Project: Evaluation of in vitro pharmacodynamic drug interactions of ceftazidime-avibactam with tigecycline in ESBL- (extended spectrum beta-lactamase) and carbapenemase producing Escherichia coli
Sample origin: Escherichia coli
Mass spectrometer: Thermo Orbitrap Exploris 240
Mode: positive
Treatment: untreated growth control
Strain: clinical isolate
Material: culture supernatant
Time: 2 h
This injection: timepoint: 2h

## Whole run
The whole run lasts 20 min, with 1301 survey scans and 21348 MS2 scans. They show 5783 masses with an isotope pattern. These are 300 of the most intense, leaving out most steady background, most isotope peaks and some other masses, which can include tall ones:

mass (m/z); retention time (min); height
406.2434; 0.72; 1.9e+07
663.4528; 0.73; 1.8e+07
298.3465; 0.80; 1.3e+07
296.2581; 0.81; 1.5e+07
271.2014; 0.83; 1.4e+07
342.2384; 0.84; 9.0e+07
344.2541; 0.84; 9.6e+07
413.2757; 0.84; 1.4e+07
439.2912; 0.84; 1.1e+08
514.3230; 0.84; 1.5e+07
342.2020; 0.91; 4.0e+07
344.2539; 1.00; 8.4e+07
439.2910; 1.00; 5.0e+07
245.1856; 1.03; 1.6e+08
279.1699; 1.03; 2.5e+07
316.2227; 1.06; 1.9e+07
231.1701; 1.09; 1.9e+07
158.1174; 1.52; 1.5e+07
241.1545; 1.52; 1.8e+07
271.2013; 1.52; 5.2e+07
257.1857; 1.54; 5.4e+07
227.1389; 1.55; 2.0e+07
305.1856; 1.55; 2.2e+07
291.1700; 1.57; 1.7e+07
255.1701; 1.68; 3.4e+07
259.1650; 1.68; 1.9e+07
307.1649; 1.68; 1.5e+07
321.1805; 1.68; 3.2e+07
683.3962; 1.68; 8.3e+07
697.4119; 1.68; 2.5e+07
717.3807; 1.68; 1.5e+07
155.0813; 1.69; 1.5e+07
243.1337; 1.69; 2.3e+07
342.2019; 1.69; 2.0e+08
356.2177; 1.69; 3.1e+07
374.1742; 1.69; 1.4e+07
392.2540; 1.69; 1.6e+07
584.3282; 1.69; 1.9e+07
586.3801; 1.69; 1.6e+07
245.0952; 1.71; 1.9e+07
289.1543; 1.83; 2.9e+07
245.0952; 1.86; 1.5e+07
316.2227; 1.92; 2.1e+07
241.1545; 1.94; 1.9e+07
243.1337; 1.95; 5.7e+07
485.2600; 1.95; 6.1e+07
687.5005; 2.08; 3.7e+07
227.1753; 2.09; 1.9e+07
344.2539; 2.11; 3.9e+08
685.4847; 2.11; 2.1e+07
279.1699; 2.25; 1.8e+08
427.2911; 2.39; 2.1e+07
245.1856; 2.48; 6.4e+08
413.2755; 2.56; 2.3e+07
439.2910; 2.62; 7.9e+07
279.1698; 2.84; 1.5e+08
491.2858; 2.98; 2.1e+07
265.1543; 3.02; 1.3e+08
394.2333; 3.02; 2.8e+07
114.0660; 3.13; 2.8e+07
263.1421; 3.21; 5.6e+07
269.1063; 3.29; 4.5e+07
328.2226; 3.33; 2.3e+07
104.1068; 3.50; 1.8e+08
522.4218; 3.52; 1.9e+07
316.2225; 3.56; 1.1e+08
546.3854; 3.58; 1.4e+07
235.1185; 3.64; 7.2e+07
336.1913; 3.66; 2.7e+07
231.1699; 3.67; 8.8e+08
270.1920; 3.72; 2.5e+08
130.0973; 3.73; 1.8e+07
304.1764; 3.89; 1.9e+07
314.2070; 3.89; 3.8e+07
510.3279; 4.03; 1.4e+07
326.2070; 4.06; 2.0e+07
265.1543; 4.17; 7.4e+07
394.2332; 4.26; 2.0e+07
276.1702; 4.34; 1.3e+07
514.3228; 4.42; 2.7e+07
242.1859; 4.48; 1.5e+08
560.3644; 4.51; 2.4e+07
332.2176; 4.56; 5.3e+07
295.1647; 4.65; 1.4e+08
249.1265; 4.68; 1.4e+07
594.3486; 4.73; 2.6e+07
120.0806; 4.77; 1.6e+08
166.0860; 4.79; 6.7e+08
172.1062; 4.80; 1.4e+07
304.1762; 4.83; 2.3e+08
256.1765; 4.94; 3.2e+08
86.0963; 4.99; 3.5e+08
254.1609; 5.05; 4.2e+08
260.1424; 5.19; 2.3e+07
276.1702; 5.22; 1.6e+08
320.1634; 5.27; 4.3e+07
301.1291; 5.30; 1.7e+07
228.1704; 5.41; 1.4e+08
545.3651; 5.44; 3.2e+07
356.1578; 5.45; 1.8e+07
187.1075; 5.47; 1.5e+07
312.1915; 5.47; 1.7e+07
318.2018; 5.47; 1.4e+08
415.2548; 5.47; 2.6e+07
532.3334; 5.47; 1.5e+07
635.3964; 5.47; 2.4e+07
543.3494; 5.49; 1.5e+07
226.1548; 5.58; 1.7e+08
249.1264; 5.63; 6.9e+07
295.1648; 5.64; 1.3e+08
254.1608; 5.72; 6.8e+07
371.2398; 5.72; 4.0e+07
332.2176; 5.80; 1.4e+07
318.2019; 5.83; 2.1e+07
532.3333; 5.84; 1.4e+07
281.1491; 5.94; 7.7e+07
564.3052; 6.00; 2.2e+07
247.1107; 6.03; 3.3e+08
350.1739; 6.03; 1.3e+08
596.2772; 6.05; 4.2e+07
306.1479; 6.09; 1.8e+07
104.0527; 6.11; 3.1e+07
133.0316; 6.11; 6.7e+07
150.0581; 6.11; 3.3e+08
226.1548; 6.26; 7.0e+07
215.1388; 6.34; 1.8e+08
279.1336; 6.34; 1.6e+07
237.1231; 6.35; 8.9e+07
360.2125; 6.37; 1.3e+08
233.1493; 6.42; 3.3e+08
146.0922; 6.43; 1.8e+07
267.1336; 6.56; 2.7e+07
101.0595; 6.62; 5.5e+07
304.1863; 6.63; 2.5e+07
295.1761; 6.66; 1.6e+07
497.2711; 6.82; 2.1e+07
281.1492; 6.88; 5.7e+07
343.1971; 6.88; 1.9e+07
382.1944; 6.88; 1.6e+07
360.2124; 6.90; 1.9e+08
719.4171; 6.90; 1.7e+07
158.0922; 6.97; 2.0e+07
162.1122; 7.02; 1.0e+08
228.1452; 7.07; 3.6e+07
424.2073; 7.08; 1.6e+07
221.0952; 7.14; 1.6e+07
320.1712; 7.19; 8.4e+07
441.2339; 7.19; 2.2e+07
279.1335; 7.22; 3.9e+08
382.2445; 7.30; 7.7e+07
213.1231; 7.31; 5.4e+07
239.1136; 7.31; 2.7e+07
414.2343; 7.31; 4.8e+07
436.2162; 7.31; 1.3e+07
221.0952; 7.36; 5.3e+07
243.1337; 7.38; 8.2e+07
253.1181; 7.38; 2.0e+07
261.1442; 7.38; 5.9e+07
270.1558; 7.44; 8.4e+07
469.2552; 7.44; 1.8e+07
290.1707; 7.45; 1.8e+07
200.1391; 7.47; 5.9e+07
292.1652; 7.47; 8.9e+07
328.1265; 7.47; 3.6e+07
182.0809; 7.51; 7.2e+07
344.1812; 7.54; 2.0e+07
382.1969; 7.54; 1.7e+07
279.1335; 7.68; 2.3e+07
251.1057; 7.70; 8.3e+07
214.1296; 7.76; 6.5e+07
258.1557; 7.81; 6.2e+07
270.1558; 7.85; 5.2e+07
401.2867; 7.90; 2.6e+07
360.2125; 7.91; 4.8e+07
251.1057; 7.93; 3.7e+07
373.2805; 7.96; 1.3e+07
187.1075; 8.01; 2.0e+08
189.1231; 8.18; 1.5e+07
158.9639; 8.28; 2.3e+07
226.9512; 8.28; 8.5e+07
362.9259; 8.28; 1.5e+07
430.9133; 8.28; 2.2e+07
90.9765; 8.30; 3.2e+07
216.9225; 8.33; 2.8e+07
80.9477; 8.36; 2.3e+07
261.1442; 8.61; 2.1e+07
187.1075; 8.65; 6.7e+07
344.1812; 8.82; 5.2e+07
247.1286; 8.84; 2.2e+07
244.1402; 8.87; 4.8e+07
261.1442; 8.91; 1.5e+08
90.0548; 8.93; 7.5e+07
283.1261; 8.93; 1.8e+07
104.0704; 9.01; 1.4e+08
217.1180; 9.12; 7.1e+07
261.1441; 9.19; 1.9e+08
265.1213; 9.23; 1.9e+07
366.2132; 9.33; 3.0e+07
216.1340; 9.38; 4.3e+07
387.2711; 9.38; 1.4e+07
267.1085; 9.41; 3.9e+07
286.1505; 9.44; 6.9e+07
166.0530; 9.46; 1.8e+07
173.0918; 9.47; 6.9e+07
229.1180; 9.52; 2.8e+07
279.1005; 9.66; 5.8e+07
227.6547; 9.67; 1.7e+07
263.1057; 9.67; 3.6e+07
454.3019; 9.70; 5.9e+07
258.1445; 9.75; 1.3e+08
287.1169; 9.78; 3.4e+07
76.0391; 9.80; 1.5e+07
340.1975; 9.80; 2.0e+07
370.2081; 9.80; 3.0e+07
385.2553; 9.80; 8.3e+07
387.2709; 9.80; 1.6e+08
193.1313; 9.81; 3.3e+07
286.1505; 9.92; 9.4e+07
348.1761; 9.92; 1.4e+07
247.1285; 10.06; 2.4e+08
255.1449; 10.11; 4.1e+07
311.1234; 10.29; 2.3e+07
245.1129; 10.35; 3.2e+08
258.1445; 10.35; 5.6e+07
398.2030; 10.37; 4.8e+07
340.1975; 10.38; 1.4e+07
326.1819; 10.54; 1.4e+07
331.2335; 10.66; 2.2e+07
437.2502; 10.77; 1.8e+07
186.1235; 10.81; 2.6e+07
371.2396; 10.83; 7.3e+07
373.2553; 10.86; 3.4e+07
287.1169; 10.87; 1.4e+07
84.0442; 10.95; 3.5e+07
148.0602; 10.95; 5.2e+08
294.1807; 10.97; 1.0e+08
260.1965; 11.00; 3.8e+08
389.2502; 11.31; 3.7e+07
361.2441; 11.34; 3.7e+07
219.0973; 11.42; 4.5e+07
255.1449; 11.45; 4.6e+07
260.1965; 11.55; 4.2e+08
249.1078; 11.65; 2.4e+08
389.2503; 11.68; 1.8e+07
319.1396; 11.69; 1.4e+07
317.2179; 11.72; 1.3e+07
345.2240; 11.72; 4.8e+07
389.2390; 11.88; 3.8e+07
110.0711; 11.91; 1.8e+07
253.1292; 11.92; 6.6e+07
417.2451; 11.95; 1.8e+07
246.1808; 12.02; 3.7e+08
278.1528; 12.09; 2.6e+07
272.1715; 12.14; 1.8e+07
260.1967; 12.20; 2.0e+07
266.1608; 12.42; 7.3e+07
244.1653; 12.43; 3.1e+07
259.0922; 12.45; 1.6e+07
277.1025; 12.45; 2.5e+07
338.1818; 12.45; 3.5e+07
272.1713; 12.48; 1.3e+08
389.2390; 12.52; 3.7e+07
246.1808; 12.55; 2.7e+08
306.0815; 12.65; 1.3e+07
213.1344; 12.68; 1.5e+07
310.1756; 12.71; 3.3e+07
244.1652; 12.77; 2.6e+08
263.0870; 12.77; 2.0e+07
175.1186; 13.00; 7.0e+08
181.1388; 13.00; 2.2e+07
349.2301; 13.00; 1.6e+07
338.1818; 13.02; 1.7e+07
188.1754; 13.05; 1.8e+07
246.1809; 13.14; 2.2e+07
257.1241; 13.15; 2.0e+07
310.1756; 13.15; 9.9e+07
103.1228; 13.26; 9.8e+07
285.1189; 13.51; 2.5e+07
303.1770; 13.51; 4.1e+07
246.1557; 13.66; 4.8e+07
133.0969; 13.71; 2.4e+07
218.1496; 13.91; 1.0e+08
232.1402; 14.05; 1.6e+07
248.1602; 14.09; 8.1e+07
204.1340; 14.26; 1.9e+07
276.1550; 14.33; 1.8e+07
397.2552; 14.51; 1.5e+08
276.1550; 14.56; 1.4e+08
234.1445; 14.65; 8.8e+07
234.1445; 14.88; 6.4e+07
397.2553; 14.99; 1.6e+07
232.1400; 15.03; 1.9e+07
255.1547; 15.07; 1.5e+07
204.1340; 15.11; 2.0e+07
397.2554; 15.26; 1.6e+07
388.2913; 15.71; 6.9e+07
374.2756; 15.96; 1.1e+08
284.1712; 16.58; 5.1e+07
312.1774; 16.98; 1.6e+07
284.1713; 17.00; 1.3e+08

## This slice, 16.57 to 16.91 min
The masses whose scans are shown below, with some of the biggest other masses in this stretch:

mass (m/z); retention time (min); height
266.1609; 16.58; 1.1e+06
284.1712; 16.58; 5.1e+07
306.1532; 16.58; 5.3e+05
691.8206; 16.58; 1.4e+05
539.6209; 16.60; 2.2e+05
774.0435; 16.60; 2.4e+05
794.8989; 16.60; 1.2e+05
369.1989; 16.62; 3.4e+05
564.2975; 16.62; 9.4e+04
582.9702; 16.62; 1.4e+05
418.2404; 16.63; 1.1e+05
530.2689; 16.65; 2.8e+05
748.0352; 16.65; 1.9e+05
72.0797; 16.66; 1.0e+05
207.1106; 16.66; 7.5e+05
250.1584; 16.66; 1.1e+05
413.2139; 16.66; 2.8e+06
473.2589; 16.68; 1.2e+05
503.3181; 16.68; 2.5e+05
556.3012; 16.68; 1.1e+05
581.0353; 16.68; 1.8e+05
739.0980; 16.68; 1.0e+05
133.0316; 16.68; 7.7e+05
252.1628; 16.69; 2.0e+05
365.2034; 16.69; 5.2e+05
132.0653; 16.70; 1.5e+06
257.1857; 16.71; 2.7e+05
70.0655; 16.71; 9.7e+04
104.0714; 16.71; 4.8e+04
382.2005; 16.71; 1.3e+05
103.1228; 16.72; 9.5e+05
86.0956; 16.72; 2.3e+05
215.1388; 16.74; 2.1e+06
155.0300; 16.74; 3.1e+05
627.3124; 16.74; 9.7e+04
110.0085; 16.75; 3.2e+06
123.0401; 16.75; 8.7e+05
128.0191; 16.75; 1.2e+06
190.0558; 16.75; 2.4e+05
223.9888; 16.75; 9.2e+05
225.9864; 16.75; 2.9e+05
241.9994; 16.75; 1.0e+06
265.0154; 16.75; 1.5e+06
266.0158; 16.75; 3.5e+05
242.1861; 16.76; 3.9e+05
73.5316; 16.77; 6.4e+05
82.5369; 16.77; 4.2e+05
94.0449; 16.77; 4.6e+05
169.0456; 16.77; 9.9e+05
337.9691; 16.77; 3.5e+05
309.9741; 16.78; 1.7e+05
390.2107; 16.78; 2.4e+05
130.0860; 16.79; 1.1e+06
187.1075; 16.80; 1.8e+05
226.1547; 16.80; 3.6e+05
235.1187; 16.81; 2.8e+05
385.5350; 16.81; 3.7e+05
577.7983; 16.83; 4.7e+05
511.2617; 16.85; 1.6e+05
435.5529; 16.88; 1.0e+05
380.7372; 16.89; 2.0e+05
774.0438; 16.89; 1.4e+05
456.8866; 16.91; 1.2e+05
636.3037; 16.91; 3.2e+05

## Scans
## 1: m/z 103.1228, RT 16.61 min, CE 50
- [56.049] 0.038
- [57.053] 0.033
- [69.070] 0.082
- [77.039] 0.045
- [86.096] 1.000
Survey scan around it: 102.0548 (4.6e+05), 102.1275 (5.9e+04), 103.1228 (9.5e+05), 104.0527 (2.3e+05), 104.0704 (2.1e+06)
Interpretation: Likely Cadaverine, NCCCCCN (C5H14N2, [M+H]+). Likely class: Organonitrogen compounds.
Peak assignments: 86.096: C5H12N+ loss of NH3
Structure candidates for C5H14N2 [M+H]+, most likely first: Cadaverine, NCCCCCN, p=0.86; other, p=0.14

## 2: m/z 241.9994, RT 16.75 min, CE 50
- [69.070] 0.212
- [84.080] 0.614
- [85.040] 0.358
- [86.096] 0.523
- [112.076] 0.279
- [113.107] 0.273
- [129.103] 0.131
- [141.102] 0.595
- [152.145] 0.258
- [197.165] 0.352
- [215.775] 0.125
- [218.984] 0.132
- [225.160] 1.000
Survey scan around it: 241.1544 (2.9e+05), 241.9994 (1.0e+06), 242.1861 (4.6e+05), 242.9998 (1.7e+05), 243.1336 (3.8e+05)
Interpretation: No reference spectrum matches. No formula scored well.

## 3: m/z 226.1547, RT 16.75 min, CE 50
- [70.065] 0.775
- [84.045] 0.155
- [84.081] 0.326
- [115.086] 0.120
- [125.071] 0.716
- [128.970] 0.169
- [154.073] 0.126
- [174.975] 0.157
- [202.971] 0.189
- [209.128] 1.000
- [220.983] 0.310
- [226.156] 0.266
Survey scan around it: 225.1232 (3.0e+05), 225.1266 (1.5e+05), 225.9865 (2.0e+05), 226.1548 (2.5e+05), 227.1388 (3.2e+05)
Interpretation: Ion C11H20N3O2+, likely [M+H]+ of C11H19N3O2; structure open. Likely class: Carboxylic acids and derivatives. The spectrum may be mixed.
Peak assignments: 70.065: C4H8N+; 84.045: C4H6NO+; 84.081: C5H10N+; 115.086: C5H11N2O+; 125.071: C6H9N2O+; 154.073: C7H10N2O2+•; 209.128: C11H17N2O2+ loss of NH3; 226.156: C11H20N3O2+ precursor

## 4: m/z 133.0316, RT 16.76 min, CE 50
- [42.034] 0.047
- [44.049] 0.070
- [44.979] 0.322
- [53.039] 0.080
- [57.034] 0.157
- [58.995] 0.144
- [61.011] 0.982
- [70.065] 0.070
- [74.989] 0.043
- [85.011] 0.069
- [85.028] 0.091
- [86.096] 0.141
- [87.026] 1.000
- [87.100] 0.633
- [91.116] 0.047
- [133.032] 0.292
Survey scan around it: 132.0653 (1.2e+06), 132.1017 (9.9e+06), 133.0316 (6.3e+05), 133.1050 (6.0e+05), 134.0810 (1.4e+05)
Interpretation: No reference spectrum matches. No formula scored well. Losses from the precursor: CH2O2 to 87.026. Low-mass fragments fit 85.028 C4H5O2+, 57.034 C3H5O+, 53.039 C4H5+. The spectrum may be mixed.

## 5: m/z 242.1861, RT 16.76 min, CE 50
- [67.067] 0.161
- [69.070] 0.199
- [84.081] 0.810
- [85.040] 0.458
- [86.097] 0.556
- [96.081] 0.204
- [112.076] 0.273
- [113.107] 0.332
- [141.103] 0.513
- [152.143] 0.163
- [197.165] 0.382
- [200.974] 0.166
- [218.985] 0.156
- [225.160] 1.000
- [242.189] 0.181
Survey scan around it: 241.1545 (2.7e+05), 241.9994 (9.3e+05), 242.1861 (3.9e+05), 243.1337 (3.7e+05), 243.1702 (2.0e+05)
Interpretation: Ion C12H24N3O2+, likely [M+H]+ of C12H23N3O2; structure open. The spectrum may be mixed.
Peak assignments: 69.070: C5H9+; 84.081: C5H10N+; 85.040: C3H5N2O+; 86.097: C5H12N+; 96.081: C6H10N+; 112.076: C6H10NO+; 113.107: C6H13N2+; 141.103: C7H13N2O+; 152.143: C10H18N+ loss of C2H6N2O2; 197.165: C11H21N2O+ loss of CH3NO; 225.160: C12H21N2O2+ loss of NH3; 242.189: C12H24N3O2+ precursor
Structure candidates for C12H23N3O2 [M+H]+, most likely first: 3-(4-aminobutyl)-6-(2-methylpropyl)piperazine-2,5-dione, CC(C)CC1NC(=O)C(CCCCN)NC1=O, p=0.34; 3-(4-aminobutyl)-6-[(2S)-butan-2-yl]piperazine-2,5-dione, CCC(C)C1NC(=O)C(CCCCN)NC1=O (in silico), p=0.12; other, p=0.54

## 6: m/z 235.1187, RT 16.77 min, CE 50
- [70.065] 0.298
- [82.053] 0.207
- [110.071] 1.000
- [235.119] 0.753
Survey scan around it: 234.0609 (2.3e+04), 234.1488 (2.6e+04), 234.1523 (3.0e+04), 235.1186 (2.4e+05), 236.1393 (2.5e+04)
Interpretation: Likely Cyclo(his-pro), O=C1C(Cc2cnc[nH]2)N=C(O)C2CCCN12 (C11H14N4O2, [M+H]+). Likely class: Carboxylic acids and derivatives.
Peak assignments: 70.065: C4H8N+ pyrrolinium (proline/pyrrolidine immonium); 110.071: C5H8N3+ histidine immonium; 235.119: C11H15N4O2+ precursor
Structure candidates for C11H14N4O2 [M+H]+, most likely first: Cyclo(his-pro), O=C1C(Cc2cnc[nH]2)N=C(O)C2CCCN12, p=0.85; other, p=0.15

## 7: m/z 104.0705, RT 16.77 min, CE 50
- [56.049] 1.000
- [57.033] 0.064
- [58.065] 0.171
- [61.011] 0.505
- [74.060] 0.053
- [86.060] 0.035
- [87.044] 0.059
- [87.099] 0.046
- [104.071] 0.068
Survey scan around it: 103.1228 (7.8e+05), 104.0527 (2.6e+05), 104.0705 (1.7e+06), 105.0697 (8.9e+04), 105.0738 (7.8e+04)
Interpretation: Ion C4H10NO2+, likely [M+H]+ of C4H9NO2; structure open.
Peak assignments: 56.049: C3H6N+ loss of CH4O2; 57.033: C3H5O+ loss of CH5NO; 58.065: C3H8N+ loss of CH2O2; 74.060: C3H8NO+ loss of CH2O; 87.044: C4H7O2+ loss of NH3; 104.071: C4H10NO2+ precursor
Structure candidates for C4H9NO2 [M+H]+, most likely first: (3-aminooxetan-3-yl)methanol, NC1(CO)COC1, p=0.11; other, p=0.89

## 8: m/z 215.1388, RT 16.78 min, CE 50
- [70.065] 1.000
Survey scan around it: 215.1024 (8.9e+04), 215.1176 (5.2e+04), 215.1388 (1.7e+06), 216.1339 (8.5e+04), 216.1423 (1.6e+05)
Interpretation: [M+H]+ of C10H18N2O3; probably H-Pro-Val-OH, CC(C)C(NC(=O)C1CCCN1)C(=O)O or a near isomer. Likely class: Carboxylic acids and derivatives.
Peak assignments: 70.065: C4H8N+

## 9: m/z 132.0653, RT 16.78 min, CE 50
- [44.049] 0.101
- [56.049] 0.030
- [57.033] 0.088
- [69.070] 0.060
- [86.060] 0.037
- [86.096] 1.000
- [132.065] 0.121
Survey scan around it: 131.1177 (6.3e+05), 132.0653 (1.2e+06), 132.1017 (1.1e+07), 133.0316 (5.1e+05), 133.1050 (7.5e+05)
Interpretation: The ion is C5H10NO3+. Much of the strong signal is not assigned to this ion. The spectrum may be mixed.

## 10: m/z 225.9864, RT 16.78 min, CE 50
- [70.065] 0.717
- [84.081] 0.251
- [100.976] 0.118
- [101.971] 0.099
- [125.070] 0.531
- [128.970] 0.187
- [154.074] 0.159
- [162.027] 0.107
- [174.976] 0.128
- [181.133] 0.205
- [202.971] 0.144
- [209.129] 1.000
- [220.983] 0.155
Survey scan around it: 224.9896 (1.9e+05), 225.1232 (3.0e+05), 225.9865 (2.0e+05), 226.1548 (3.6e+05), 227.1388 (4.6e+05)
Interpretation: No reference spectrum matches. No formula scored well. The spectrum may be mixed.

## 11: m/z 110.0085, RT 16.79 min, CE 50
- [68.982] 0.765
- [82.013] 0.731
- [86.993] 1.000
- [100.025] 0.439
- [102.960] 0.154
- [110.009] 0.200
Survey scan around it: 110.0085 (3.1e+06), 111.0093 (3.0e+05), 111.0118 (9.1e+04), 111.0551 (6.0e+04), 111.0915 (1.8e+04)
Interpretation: Reads as magnesium adduct ion (MgC3H4NO2+).

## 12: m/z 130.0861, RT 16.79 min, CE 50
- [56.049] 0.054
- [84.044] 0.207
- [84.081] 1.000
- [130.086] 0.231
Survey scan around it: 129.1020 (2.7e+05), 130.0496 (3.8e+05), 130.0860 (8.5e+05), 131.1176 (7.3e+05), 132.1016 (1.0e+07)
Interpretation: Tentatively Pipecolic acid, O=C(O)C1CCCCN1 (C6H11NO2, [M+H]+). Likely class: Carboxylic acids and derivatives.
Peak assignments: 56.049: C3H6N+ loss of C3H6O2; 84.044: C4H6NO+ loss of C2H6O; 84.081: C5H10N+ loss of CH2O2; 130.086: C6H12NO2+ precursor
Structure candidates for C6H11NO2 [M+H]+, most likely first: Pipecolic acid, O=C(O)C1CCCCN1, p=0.70; other, p=0.30

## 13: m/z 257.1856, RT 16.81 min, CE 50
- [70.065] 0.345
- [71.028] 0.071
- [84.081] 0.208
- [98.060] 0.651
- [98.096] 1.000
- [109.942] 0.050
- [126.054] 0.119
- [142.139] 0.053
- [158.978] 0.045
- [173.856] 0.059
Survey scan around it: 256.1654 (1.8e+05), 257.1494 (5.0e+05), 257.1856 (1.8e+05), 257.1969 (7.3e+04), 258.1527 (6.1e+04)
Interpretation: Ion formula probably C13H25N2O3+. The spectrum may be mixed.
Peak assignments: 70.065: C4H8N+; 84.081: C5H10N+; 98.060: C5H8NO+; 98.096: C6H12N+; 126.054: C6H8NO2+

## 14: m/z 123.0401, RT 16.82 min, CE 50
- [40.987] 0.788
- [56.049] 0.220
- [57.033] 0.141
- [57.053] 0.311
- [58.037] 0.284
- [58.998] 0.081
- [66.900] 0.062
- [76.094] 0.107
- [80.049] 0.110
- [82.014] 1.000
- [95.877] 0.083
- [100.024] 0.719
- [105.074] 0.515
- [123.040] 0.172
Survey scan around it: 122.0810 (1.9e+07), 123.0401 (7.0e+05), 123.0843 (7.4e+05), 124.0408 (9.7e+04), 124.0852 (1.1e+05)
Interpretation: Reads as magnesium adduct ion (MgC4H7N2O+). The spectrum may be mixed.

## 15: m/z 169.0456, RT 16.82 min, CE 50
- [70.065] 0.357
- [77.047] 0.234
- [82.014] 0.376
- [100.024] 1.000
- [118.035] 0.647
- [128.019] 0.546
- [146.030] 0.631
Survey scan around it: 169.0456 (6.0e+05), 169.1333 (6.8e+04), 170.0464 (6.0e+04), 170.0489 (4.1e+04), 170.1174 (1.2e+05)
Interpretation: Reads as magnesium adduct ion (MgC5H9N2O3+).

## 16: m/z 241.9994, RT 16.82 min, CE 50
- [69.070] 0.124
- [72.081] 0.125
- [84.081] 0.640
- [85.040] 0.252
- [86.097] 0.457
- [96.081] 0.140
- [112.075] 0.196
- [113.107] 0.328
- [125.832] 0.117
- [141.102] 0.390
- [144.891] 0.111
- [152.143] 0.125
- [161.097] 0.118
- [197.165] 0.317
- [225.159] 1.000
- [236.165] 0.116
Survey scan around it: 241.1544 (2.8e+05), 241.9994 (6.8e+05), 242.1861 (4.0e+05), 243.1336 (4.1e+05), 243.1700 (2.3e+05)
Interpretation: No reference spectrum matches. No formula scored well.

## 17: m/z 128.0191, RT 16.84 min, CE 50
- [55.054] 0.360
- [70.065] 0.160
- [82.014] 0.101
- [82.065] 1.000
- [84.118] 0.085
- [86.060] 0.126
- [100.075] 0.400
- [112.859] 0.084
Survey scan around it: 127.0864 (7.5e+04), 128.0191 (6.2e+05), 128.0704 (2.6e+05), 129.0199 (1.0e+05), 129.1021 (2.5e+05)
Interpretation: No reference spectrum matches. No formula scored well. Losses from the precursor: CH2O2 to 82.014.

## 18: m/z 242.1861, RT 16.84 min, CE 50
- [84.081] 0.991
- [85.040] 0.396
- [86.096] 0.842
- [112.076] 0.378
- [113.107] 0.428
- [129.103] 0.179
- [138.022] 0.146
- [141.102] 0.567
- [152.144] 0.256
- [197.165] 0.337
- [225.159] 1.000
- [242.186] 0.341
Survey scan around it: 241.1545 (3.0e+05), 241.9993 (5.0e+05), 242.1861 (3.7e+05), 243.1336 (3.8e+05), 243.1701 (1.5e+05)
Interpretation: Ion C12H24N3O2+, likely [M+H]+ of C12H23N3O2; structure open. The spectrum may be mixed.
Peak assignments: 84.081: C5H10N+; 85.040: C3H5N2O+; 86.096: C5H12N+; 112.076: C6H10NO+; 113.107: C6H13N2+; 129.103: C6H13N2O+; 141.102: C7H13N2O+; 152.144: C10H18N+ loss of C2H6N2O2; 197.165: C11H21N2O+ loss of CH3NO; 225.159: C12H21N2O2+ loss of NH3; 242.186: C12H24N3O2+ precursor
Structure candidates for C12H23N3O2 [M+H]+, most likely first: 3-(4-aminobutyl)-6-(2-methylpropyl)piperazine-2,5-dione, CC(C)CC1NC(=O)C(CCCCN)NC1=O, p=0.34; 3-(4-aminobutyl)-6-[(2S)-butan-2-yl]piperazine-2,5-dione, CCC(C)C1NC(=O)C(CCCCN)NC1=O (in silico), p=0.12; other, p=0.54

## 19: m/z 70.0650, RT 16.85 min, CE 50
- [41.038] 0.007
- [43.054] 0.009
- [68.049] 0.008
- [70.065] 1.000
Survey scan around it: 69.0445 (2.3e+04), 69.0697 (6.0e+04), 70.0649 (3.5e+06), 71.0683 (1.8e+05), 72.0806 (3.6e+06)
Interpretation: The ion is C4H8N+.
Peak assignments: 41.038: C3H5+ loss of CH3N; 43.054: C3H7+ loss of HCN; 70.065: C4H8N+ precursor

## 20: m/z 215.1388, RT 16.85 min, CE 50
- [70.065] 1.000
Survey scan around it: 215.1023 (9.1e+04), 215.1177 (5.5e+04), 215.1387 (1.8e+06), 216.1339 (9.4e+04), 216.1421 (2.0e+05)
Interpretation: [M+H]+ of C10H18N2O3; probably H-Pro-Val-OH, CC(C)C(NC(=O)C1CCCN1)C(=O)O or a near isomer. Likely class: Carboxylic acids and derivatives.
Peak assignments: 70.065: C4H8N+

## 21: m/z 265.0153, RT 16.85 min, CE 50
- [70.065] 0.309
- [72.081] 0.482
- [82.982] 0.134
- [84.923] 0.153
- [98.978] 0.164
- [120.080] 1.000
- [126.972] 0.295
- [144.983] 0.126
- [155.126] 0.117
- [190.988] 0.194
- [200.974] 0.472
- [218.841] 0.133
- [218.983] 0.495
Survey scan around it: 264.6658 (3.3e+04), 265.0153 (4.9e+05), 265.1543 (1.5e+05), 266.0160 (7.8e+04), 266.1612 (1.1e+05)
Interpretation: Likely inorganic or metal-containing ion.

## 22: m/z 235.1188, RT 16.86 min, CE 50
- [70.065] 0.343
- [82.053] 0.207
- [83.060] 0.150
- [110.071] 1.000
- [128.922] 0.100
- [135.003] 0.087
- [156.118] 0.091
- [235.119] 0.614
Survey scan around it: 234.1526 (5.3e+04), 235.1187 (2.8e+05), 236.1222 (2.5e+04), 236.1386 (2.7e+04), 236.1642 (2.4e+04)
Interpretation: Likely Cyclo(his-pro), O=C1C(Cc2cnc[nH]2)N=C(O)C2CCCN12 (C11H14N4O2, [M+H]+). Likely class: Carboxylic acids and derivatives.
Peak assignments: 70.065: C4H8N+ pyrrolinium (proline/pyrrolidine immonium); 83.060: C4H7N2+ (piece *Cc1cnc[nH]1); 110.071: C5H8N3+ histidine immonium; 235.119: C11H15N4O2+ precursor
Structure candidates for C11H14N4O2 [M+H]+, most likely first: Cyclo(his-pro), O=C1C(Cc2cnc[nH]2)N=C(O)C2CCCN12, p=0.84; other, p=0.16

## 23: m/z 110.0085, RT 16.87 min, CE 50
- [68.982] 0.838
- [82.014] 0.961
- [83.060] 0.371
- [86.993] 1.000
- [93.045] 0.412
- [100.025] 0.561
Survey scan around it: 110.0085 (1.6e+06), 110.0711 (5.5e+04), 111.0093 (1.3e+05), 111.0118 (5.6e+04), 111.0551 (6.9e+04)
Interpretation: Reads as magnesium adduct ion (MgC3H4NO2+).

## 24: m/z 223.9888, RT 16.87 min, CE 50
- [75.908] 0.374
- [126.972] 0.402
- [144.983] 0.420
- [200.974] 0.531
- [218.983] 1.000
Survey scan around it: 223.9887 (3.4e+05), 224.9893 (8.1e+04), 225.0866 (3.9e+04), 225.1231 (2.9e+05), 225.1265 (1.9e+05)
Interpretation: Likely inorganic or metal-containing ion.

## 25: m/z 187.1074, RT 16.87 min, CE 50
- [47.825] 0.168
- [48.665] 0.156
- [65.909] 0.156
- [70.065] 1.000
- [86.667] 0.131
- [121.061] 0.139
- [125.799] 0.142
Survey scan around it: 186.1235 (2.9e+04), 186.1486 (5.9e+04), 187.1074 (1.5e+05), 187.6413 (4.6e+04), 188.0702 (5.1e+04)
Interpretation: Ion C8H15N2O3+, likely [M+H]+ of C8H14N2O3; structure open. Likely class: Carboxylic acids and derivatives.
Peak assignments: 70.065: C4H8N+; 121.061: C3H9N2O3+ loss of C5H6
Structure candidates for C8H14N2O3 [M+H]+, most likely first: Alanyl-proline, CC(N)C(=O)N1CCCC1C(=O)O, p=0.08; H-pro-ala-oh, CC(NC(=O)C1CCCN1)C(=O)O, p=0.05; other, p=0.87

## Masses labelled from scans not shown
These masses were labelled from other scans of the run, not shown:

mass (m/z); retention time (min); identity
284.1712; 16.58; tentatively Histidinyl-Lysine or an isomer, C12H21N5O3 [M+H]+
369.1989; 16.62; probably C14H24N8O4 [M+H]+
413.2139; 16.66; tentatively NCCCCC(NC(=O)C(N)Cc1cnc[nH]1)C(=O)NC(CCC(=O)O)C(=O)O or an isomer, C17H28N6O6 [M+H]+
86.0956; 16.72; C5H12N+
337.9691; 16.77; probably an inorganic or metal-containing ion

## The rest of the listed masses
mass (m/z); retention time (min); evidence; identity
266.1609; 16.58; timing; probably [M+H-H2O]+ of the molecule that gives 284.1712 (tentatively Histidinyl-Lysine or an isomer)
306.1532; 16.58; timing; probably [M+Na]+ of the molecule that gives 284.1712 (tentatively Histidinyl-Lysine or an isomer)
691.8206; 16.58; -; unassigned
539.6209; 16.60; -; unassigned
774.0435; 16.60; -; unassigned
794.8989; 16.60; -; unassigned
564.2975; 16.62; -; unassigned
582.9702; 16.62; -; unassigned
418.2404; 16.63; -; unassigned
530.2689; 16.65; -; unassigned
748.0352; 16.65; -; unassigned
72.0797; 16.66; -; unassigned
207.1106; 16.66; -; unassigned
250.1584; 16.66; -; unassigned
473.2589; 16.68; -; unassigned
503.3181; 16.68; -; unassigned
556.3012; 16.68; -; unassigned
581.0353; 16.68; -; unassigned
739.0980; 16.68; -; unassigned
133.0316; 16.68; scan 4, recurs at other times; unassigned (perhaps background, or a peak's tail)
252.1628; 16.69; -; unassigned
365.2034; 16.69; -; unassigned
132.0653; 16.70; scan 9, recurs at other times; probably C5H10NO3+ (the spectrum may be mixed) (perhaps background, or a peak's tail)
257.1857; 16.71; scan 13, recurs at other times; tentatively C13H25N2O3+ (the spectrum may be mixed) (perhaps background, or a peak's tail)
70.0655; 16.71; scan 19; C4H8N+
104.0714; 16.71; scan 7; probably C4H9NO2 [M+H]+
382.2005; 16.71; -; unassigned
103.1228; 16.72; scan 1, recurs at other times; likely Cadaverine, C5H14N2 [M+H]+ (perhaps background, or a peak's tail)
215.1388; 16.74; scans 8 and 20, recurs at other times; likely H-Pro-Val-OH or an isomer, C10H18N2O3 [M+H]+ (perhaps background, or a peak's tail)
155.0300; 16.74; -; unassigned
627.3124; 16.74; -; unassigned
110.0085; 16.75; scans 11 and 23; probably a magnesium adduct ion
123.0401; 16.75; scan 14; probably a magnesium adduct ion
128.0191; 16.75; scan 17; unassigned
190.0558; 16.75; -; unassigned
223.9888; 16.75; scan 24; probably an inorganic or metal-containing ion
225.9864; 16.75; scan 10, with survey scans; probably an isotope peak of 223.9888
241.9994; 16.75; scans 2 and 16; unassigned
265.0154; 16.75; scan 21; probably an inorganic or metal-containing ion
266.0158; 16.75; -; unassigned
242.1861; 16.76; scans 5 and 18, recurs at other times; probably C12H23N3O2 [M+H]+ (the spectrum may be mixed) (perhaps background, or a peak's tail)
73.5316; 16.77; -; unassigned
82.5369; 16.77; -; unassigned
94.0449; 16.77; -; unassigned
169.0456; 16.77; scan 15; probably a magnesium adduct ion
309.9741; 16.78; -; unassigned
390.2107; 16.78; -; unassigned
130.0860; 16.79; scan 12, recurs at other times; tentatively Pipecolic acid, C6H11NO2 [M+H]+ (perhaps background, or a peak's tail)
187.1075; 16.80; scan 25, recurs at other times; probably C8H14N2O3 [M+H]+ (perhaps background, or a peak's tail)
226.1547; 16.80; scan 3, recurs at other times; probably C11H19N3O2 [M+H]+ (the spectrum may be mixed) (perhaps background, or a peak's tail)
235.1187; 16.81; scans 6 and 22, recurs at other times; likely Cyclo(his-pro), C11H14N4O2 [M+H]+ (perhaps background, or a peak's tail)
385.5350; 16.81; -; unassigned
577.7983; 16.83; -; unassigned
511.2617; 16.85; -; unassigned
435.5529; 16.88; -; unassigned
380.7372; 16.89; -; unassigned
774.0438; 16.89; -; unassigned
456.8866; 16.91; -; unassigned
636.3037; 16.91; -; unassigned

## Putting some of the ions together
- At 16.58 min, 3 masses probably come from one molecule, tentatively Histidinyl-Lysine or an isomer (C12H21N5O3): 284.1712 [M+H]+, 306.1532 [M+Na]+ and 266.1609 [M+H-H2O]+.